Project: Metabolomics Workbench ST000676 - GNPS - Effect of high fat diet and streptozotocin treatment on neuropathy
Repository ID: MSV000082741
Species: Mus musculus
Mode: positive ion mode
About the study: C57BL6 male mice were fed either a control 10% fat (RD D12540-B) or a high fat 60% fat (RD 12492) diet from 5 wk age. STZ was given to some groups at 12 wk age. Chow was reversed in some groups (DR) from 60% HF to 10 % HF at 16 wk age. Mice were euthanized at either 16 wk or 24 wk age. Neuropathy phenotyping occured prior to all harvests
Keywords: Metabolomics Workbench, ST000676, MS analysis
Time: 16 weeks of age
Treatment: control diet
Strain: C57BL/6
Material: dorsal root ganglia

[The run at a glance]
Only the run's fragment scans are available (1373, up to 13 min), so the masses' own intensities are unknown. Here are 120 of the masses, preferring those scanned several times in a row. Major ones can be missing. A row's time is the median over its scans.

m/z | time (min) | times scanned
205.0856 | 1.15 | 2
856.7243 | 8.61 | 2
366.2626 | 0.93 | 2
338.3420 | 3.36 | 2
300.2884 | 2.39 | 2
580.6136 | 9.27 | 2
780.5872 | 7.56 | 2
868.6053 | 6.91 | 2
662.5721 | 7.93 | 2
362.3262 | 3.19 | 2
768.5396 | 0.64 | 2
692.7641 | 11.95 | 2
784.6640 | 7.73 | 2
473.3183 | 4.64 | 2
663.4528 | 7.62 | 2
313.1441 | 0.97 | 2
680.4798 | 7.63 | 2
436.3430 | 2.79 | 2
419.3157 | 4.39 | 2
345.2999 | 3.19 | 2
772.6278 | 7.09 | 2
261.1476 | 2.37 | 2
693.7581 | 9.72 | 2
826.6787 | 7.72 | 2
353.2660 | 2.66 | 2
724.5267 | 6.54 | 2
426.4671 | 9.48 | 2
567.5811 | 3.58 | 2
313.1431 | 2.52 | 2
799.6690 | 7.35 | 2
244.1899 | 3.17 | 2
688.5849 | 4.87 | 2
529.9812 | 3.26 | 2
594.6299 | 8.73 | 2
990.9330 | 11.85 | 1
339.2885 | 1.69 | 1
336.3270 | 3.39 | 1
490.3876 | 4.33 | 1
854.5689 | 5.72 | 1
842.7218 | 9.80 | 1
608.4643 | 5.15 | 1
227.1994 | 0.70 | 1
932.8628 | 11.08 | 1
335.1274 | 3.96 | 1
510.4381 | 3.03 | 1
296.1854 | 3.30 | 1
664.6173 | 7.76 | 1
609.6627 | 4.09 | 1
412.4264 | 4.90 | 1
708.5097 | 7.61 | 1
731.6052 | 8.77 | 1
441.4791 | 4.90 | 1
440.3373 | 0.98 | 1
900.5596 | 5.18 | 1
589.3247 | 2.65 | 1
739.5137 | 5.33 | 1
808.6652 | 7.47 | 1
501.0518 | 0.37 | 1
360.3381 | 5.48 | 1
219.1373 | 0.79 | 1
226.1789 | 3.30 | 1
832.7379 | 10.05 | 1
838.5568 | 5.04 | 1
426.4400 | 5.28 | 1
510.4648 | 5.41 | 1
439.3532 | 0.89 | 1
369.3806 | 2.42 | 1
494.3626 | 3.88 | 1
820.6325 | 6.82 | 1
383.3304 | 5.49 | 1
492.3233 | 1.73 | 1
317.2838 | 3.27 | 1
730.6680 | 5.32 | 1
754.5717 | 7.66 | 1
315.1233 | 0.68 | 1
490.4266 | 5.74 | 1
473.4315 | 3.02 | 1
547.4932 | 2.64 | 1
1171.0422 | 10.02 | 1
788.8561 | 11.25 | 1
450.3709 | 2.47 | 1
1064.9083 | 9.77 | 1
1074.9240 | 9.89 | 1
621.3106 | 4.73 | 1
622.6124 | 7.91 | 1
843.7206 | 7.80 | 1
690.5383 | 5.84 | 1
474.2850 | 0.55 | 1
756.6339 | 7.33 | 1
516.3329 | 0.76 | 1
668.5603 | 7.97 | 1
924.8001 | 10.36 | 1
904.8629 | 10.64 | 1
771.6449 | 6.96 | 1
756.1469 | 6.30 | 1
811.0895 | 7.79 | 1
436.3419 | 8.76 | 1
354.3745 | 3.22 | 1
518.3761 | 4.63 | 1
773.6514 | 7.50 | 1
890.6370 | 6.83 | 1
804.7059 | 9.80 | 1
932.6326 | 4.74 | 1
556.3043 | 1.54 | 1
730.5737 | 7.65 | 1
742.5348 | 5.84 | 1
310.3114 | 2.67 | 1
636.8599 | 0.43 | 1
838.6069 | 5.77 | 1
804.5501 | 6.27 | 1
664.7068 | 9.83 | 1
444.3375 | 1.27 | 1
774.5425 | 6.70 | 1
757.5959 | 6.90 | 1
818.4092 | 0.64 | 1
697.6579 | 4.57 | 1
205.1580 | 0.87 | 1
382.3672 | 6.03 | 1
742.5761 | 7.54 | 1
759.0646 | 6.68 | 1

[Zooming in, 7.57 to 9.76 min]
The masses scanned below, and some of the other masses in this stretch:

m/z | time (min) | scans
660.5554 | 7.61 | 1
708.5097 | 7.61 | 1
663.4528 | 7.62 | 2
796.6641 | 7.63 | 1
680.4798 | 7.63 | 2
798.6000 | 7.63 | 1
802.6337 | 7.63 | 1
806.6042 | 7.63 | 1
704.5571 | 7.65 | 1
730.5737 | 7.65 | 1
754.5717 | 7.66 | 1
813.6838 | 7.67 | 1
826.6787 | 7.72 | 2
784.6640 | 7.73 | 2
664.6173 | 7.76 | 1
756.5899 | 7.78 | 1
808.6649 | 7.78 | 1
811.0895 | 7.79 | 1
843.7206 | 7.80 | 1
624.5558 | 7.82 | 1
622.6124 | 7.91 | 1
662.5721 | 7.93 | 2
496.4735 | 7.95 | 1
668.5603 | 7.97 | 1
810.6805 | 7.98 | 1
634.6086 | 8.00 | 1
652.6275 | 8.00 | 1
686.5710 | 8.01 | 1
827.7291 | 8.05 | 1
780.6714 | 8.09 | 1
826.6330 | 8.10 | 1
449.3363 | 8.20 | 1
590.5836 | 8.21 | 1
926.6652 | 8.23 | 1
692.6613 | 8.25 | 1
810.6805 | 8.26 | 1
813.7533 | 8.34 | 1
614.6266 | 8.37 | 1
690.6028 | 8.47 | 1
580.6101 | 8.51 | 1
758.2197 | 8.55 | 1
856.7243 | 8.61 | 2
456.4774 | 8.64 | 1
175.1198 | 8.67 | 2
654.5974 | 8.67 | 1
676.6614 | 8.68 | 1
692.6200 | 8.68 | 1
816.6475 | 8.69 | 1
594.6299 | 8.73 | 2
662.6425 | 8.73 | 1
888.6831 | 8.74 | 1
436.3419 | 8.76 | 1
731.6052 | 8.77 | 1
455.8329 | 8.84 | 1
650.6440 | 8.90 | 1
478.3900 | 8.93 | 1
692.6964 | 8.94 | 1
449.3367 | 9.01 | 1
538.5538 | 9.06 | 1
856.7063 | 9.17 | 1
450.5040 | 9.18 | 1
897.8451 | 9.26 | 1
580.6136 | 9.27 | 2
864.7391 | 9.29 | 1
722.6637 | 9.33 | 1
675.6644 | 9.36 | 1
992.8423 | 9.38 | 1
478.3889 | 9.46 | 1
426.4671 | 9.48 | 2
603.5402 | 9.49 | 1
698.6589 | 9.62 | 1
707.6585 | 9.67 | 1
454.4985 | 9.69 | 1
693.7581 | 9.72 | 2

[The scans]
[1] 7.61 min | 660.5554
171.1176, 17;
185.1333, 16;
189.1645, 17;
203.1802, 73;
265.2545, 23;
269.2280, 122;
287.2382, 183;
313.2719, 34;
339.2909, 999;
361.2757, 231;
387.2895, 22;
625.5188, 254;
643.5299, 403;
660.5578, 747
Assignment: Fragment formulas: 643.5299 C41H71O5+, 339.2909 C21H39O3+. DG 18:1_20:4, C41H70O5, [M+NH4]+; diacylglycerol by its class-specific fragments.

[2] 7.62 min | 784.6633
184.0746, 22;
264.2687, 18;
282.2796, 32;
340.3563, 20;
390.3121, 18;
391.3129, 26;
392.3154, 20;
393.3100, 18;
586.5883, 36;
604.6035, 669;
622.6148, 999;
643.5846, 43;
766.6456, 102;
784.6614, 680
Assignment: Peaks explained: 643.5846 C39H79O6+, 622.6148 C40H80NO3+, 604.6035 C40H78NO2+. Ion C46H90NO8+, likely [M+H]+ of C46H89NO8; structure open. Estimated probability 0.91.

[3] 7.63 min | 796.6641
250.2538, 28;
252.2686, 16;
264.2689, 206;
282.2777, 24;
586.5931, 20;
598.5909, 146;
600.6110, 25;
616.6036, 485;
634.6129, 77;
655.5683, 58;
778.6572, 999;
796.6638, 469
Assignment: Fragments: 778.6572 C47H88NO7+, 616.6036 C41H78NO2+, 264.2689 C18H34N+. Ion C47H90NO8+, likely [M+H]+ of C47H89NO8; structure open. Estimated probability 1.00.

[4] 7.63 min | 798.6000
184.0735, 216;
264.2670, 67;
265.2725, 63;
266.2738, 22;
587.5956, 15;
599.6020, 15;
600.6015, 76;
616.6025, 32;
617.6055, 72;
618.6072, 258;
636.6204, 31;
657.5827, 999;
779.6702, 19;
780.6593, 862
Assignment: Fragments: 657.5827 C43H77O4+, 184.0735 C5H15NO4P+. Ion formula C45H85NO8P+; adduct and structure open. Estimated probability 0.95. Likely class: Glycerophospholipids.

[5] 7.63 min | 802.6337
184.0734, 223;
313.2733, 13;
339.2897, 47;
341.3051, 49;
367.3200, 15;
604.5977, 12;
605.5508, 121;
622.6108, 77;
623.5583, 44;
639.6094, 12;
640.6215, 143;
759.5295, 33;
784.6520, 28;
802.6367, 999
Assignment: Fragments: 640.6215 C40H82NO4+, 622.6108 C40H80NO3+, 605.5508 C39H73O4+, 341.3051 C21H41O3+, 339.2897 C21H39O3+, 184.0734 C5H15NO4P+. phosphatidylcholine; PC 37:1; C45H88NO8P; [M+H]+. Only the total of carbons and double bonds is known.

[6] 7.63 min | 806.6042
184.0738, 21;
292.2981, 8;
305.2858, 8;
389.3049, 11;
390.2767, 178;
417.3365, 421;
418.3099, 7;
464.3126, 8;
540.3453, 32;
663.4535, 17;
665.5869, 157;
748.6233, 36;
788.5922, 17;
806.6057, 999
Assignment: Ion formula C47H85NO7P+; adduct and structure open. Estimated probability 0.99.

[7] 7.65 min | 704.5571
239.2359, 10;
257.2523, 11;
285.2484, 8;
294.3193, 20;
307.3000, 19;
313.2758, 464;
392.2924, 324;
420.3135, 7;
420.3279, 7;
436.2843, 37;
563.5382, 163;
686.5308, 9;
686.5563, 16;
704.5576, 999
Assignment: Peaks explained: 563.5382 C37H71O3+, 392.2924 C20H43NO4P+. Ion C39H79NO7P+, likely [M+H]+ of C39H78NO7P; structure open. Estimated probability 1.00.

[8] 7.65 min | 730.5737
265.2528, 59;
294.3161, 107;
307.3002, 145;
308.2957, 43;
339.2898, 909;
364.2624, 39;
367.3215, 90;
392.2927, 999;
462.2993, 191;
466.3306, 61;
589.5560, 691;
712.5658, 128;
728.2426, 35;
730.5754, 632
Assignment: Peaks explained: 392.2927 C20H43NO4P+, 339.2898 C21H39O3+. Ion C41H81NO7P+, likely [M+H]+ of C41H80NO7P; structure open. Estimated probability 0.99. Likely class: Glycerophospholipids.

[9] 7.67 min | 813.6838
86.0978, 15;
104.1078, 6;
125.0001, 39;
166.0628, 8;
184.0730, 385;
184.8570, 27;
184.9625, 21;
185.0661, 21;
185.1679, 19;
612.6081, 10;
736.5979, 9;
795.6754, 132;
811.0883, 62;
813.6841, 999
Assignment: Fragments: 795.6754 C47H92N2O5P+, 184.0730 C5H15NO4P+, 125.0001 C2H6O4P+. SM 42:2;O2, C47H93N2O6P, [M+H]+; sphingomyelin by its class-specific fragments.

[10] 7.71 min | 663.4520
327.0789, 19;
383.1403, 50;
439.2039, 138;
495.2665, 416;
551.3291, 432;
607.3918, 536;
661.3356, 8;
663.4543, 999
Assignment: Peaks explained: 607.3918 C38H56O4P+, 551.3291 C34H48O4P+, 495.2665 C30H40O4P+, 439.2039 C26H32O4P+, 383.1403 C22H24O4P+. [M+H]+, C42H63O4P, CC(C)(C)c1ccc(OP(=O)(Oc2ccc(C(C)(C)C)cc2C(C)(C)C)Oc2ccc(C(C)(C)C)cc2C(C)(C)C)c(C(C)(C)C)c1, Tris(2,4-di-tert-butylphenyl)phosphate [level 2]

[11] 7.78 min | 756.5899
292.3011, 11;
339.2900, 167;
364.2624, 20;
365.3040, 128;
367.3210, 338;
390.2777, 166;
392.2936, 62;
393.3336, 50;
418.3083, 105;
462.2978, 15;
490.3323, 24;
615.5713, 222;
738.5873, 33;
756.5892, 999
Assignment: Peaks explained: 615.5713 C41H75O3+, 367.3210 C23H43O3+, 365.3040 C23H41O3+, 339.2900 C21H39O3+. Ion C43H83NO7P+, likely [M+H]+ of C43H82NO7P; structure open. Estimated probability 0.99.

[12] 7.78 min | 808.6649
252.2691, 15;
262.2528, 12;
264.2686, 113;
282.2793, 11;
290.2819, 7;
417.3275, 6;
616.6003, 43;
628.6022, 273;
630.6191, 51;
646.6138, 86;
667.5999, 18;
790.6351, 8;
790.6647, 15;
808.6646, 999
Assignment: Peaks explained: 667.5999 C45H79O3+, 646.6138 C42H80NO3+, 630.6191 C42H80NO2+, 628.6022 C42H78NO2+, 616.6003 C41H78NO2+, 264.2686 C18H34N+. [M+H]+ of HexCer 18:1;O2/24:2, C48H89NO8 (rule-based lipid annotation).

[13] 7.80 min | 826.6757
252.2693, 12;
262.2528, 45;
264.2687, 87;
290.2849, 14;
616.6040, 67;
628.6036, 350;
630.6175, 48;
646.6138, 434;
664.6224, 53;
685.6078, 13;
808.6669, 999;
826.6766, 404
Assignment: Assigned ions: 808.6669 C48H90NO8+, 646.6138 C42H80NO3+, 628.6036 C42H78NO2+, 264.2687 C18H34N+. Ion C48H92NO9+, likely [M+H]+ of C48H91NO9; structure open. Estimated probability 0.99.

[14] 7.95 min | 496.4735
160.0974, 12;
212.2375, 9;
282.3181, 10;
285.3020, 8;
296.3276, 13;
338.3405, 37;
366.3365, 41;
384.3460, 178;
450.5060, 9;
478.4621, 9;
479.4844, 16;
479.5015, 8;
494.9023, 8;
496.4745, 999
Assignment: Assigned ions: 384.3460 C23H46NO3+, 366.3365 C23H44NO2+, 338.3405 C22H44NO+. Ion C31H62NO3+; neutral C31H61NO3, RDBE 2; structure open.

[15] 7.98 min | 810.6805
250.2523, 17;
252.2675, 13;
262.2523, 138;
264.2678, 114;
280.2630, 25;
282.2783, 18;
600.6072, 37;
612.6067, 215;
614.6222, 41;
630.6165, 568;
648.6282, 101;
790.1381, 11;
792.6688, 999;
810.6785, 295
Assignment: Fragment formulas: 792.6688 C48H90NO7+, 630.6165 C42H80NO2+, 612.6067 C42H78NO+, 262.2523 C18H32N+. A weak lead: HexCer 42:2;O2, C48H91NO8, [M+H]+. Estimated probability 0.54.

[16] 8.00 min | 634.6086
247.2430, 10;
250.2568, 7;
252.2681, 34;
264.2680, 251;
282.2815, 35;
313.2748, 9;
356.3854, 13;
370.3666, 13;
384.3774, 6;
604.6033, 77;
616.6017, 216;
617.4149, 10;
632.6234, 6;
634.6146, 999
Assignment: Ion formula C41H80NO3+; adduct and structure open. Estimated probability 1.00. Likely class: Sphingolipids.

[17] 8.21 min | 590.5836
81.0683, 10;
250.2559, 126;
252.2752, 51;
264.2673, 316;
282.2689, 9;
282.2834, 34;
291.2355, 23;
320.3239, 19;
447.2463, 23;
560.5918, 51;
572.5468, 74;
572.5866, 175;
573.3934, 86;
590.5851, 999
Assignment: The fragments point to ceramide: Cer 18:1;O2/21:0, C39H77NO3, [M+H-H2O]+.

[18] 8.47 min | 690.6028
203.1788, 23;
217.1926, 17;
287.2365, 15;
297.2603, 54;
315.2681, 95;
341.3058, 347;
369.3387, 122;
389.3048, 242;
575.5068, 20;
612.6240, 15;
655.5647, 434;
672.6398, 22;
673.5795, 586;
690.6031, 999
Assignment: Fragments: 673.5795 C43H77O5+, 655.5647 C43H75O4+, 389.3048 C25H41O3+, 341.3058 C21H41O3+. Ion formula C43H80NO5+; adduct and structure open. Estimated probability 1.00.

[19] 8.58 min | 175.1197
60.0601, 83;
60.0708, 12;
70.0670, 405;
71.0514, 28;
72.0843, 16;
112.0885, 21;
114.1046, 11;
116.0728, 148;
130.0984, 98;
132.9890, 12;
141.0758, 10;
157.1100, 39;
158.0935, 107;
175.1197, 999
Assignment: Best ion formula, uncertain: C6H15N4O2+. A better scan would help confirm this.

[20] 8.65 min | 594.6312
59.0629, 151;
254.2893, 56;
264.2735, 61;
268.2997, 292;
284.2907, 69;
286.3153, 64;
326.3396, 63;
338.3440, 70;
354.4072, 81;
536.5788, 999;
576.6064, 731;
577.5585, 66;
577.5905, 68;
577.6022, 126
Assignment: Likely inorganic or metal-containing ion. A better scan would help confirm this. Estimated probability 0.76.

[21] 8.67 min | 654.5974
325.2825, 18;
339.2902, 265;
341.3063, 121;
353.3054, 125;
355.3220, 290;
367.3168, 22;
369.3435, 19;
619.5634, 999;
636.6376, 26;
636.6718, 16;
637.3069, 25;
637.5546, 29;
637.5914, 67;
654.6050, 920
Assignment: Peaks explained: 619.5634 C40H75O4+, 355.3220 C22H43O3+, 339.2902 C21H39O3+. Ion C40H80NO5+, likely [M+NH4]+ of C40H76O5; structure open. Estimated probability 0.98.

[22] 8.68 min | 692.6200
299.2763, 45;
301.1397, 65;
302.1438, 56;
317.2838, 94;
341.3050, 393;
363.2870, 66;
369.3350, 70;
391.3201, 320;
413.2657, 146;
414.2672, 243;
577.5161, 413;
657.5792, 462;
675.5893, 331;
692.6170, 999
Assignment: Fragments: 657.5792 C43H77O4+, 577.5161 C37H69O4+, 341.3050 C21H41O3+. Lipid: DG 18:0_22:3 (C43H78O5, [M+NH4]+). Double-bond positions are not determined.

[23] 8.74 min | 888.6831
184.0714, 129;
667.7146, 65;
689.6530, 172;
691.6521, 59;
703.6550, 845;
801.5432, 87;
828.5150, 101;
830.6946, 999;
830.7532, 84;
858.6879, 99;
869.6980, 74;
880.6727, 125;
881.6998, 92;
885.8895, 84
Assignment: Best ion formula, uncertain: C53H95NO7P+. Estimated probability 0.52.

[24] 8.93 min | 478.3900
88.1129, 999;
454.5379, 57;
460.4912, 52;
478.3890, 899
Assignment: Best ion formula, uncertain: C29H52NO4+. A better scan would help confirm this. Estimated probability 0.83.

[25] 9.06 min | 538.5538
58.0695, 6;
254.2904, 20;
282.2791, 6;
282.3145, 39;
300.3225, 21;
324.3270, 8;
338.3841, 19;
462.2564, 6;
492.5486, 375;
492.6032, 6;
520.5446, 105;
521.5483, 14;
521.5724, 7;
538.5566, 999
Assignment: Assigned product ions: 520.5446 C35H70NO+, 492.5486 C34H70N+, 282.3145 C19H40N+. Ion C35H72NO2+, likely [M+H]+ of C35H71NO2; structure open. Estimated probability 0.95.

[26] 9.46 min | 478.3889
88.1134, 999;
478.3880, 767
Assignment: Best ion formula, uncertain: C29H52NO4+. A better scan would help confirm this.

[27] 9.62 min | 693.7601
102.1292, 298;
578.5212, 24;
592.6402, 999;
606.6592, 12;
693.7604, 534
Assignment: Likely inorganic or metal-containing ion. Estimated probability 0.80.

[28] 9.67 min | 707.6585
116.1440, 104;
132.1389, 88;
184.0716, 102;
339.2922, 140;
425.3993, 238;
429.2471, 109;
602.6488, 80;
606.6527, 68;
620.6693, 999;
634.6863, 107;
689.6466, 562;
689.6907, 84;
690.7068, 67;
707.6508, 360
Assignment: Best ion formula, uncertain: C45H87O5+. A better scan would help confirm this.

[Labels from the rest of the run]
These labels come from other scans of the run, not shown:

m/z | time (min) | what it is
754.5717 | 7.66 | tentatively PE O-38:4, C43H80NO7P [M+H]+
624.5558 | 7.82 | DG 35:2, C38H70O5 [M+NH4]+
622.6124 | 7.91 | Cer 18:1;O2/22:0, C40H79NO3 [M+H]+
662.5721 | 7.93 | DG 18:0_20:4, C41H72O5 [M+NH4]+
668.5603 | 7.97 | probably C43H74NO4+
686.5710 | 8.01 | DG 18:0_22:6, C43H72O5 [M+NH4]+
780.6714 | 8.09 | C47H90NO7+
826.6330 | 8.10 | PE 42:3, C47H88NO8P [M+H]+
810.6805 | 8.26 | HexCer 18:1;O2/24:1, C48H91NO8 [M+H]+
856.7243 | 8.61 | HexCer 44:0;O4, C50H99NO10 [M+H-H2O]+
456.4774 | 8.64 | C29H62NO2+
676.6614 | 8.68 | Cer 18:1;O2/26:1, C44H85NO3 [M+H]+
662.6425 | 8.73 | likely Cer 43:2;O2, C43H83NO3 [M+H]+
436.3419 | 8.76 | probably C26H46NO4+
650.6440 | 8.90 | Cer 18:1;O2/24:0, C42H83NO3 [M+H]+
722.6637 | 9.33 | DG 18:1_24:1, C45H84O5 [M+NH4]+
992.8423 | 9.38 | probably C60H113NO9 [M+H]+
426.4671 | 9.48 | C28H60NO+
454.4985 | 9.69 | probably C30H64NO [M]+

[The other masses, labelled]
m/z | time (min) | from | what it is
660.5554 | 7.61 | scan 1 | DG 18:1_20:4, C41H70O5 [M+NH4]+
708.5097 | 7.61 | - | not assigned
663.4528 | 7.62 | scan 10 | putatively Tris(2,4-di-tert-butylphenyl)phosphate, C42H63O4P [M+H]+, usually a lab contaminant
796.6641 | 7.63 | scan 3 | probably C47H89NO8 [M+H]+
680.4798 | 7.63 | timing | probably [M+NH4]+ of the molecule that gives 663.4528 (putatively Tris(2,4-di-tert-butylphenyl)phosphate), usually a lab contaminant
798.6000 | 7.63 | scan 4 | C45H85NO8P+
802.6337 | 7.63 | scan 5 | PC 37:1, C45H88NO8P [M+H]+
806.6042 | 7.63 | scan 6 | C47H85NO7P+
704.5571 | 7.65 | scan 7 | probably C39H78NO7P [M+H]+
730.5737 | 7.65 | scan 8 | probably C41H80NO7P [M+H]+
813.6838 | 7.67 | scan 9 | SM 42:2;O2, C47H93N2O6P [M+H]+
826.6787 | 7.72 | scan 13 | probably C48H91NO9 [M+H]+
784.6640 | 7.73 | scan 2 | probably C46H89NO8 [M+H]+
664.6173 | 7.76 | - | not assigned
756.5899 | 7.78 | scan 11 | probably C43H82NO7P [M+H]+
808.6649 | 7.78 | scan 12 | HexCer 18:1;O2/24:2, C48H89NO8 [M+H]+
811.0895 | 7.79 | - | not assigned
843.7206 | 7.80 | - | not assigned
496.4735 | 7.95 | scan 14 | C31H62NO3+
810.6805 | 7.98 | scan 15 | tentatively HexCer 42:2;O2, C48H91NO8 [M+H]+
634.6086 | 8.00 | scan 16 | C41H80NO3+
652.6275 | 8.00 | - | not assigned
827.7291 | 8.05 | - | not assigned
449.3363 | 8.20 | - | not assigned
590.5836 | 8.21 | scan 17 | Cer 18:1;O2/21:0, C39H77NO3 [M+H-H2O]+
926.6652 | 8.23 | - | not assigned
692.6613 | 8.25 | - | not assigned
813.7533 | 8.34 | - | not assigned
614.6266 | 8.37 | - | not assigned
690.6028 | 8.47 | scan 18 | C43H80NO5+
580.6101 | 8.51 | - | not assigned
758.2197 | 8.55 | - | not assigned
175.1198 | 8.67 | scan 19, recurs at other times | tentatively C6H15N4O2+ (perhaps background, or a peak's tail)
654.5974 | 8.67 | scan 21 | probably C40H76O5 [M+NH4]+
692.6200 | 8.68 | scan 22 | DG 18:0_22:3, C43H78O5 [M+NH4]+
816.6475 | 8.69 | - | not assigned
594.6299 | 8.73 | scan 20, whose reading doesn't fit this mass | not assigned
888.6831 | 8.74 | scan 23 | tentatively C53H95NO7P+
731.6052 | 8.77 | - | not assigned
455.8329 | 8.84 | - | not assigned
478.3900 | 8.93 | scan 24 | tentatively C29H52NO4+
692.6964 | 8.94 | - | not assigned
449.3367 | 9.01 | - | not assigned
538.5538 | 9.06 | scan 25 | probably C35H71NO2 [M+H]+
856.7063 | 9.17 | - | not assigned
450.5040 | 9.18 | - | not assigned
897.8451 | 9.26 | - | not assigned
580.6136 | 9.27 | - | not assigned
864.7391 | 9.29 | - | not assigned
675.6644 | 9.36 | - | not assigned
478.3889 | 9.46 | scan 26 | tentatively C29H52NO4+
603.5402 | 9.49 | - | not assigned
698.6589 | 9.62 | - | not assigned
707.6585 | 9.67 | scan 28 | tentatively C45H87O5+
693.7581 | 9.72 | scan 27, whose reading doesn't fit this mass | not assigned

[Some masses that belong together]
- At 7.62 min, 2 masses probably come from one molecule, putatively Tris(2,4-di-tert-butylphenyl)phosphate (C42H63O4P), usually a lab contaminant: 663.4528 [M+H]+ and 680.4798 [M+NH4]+.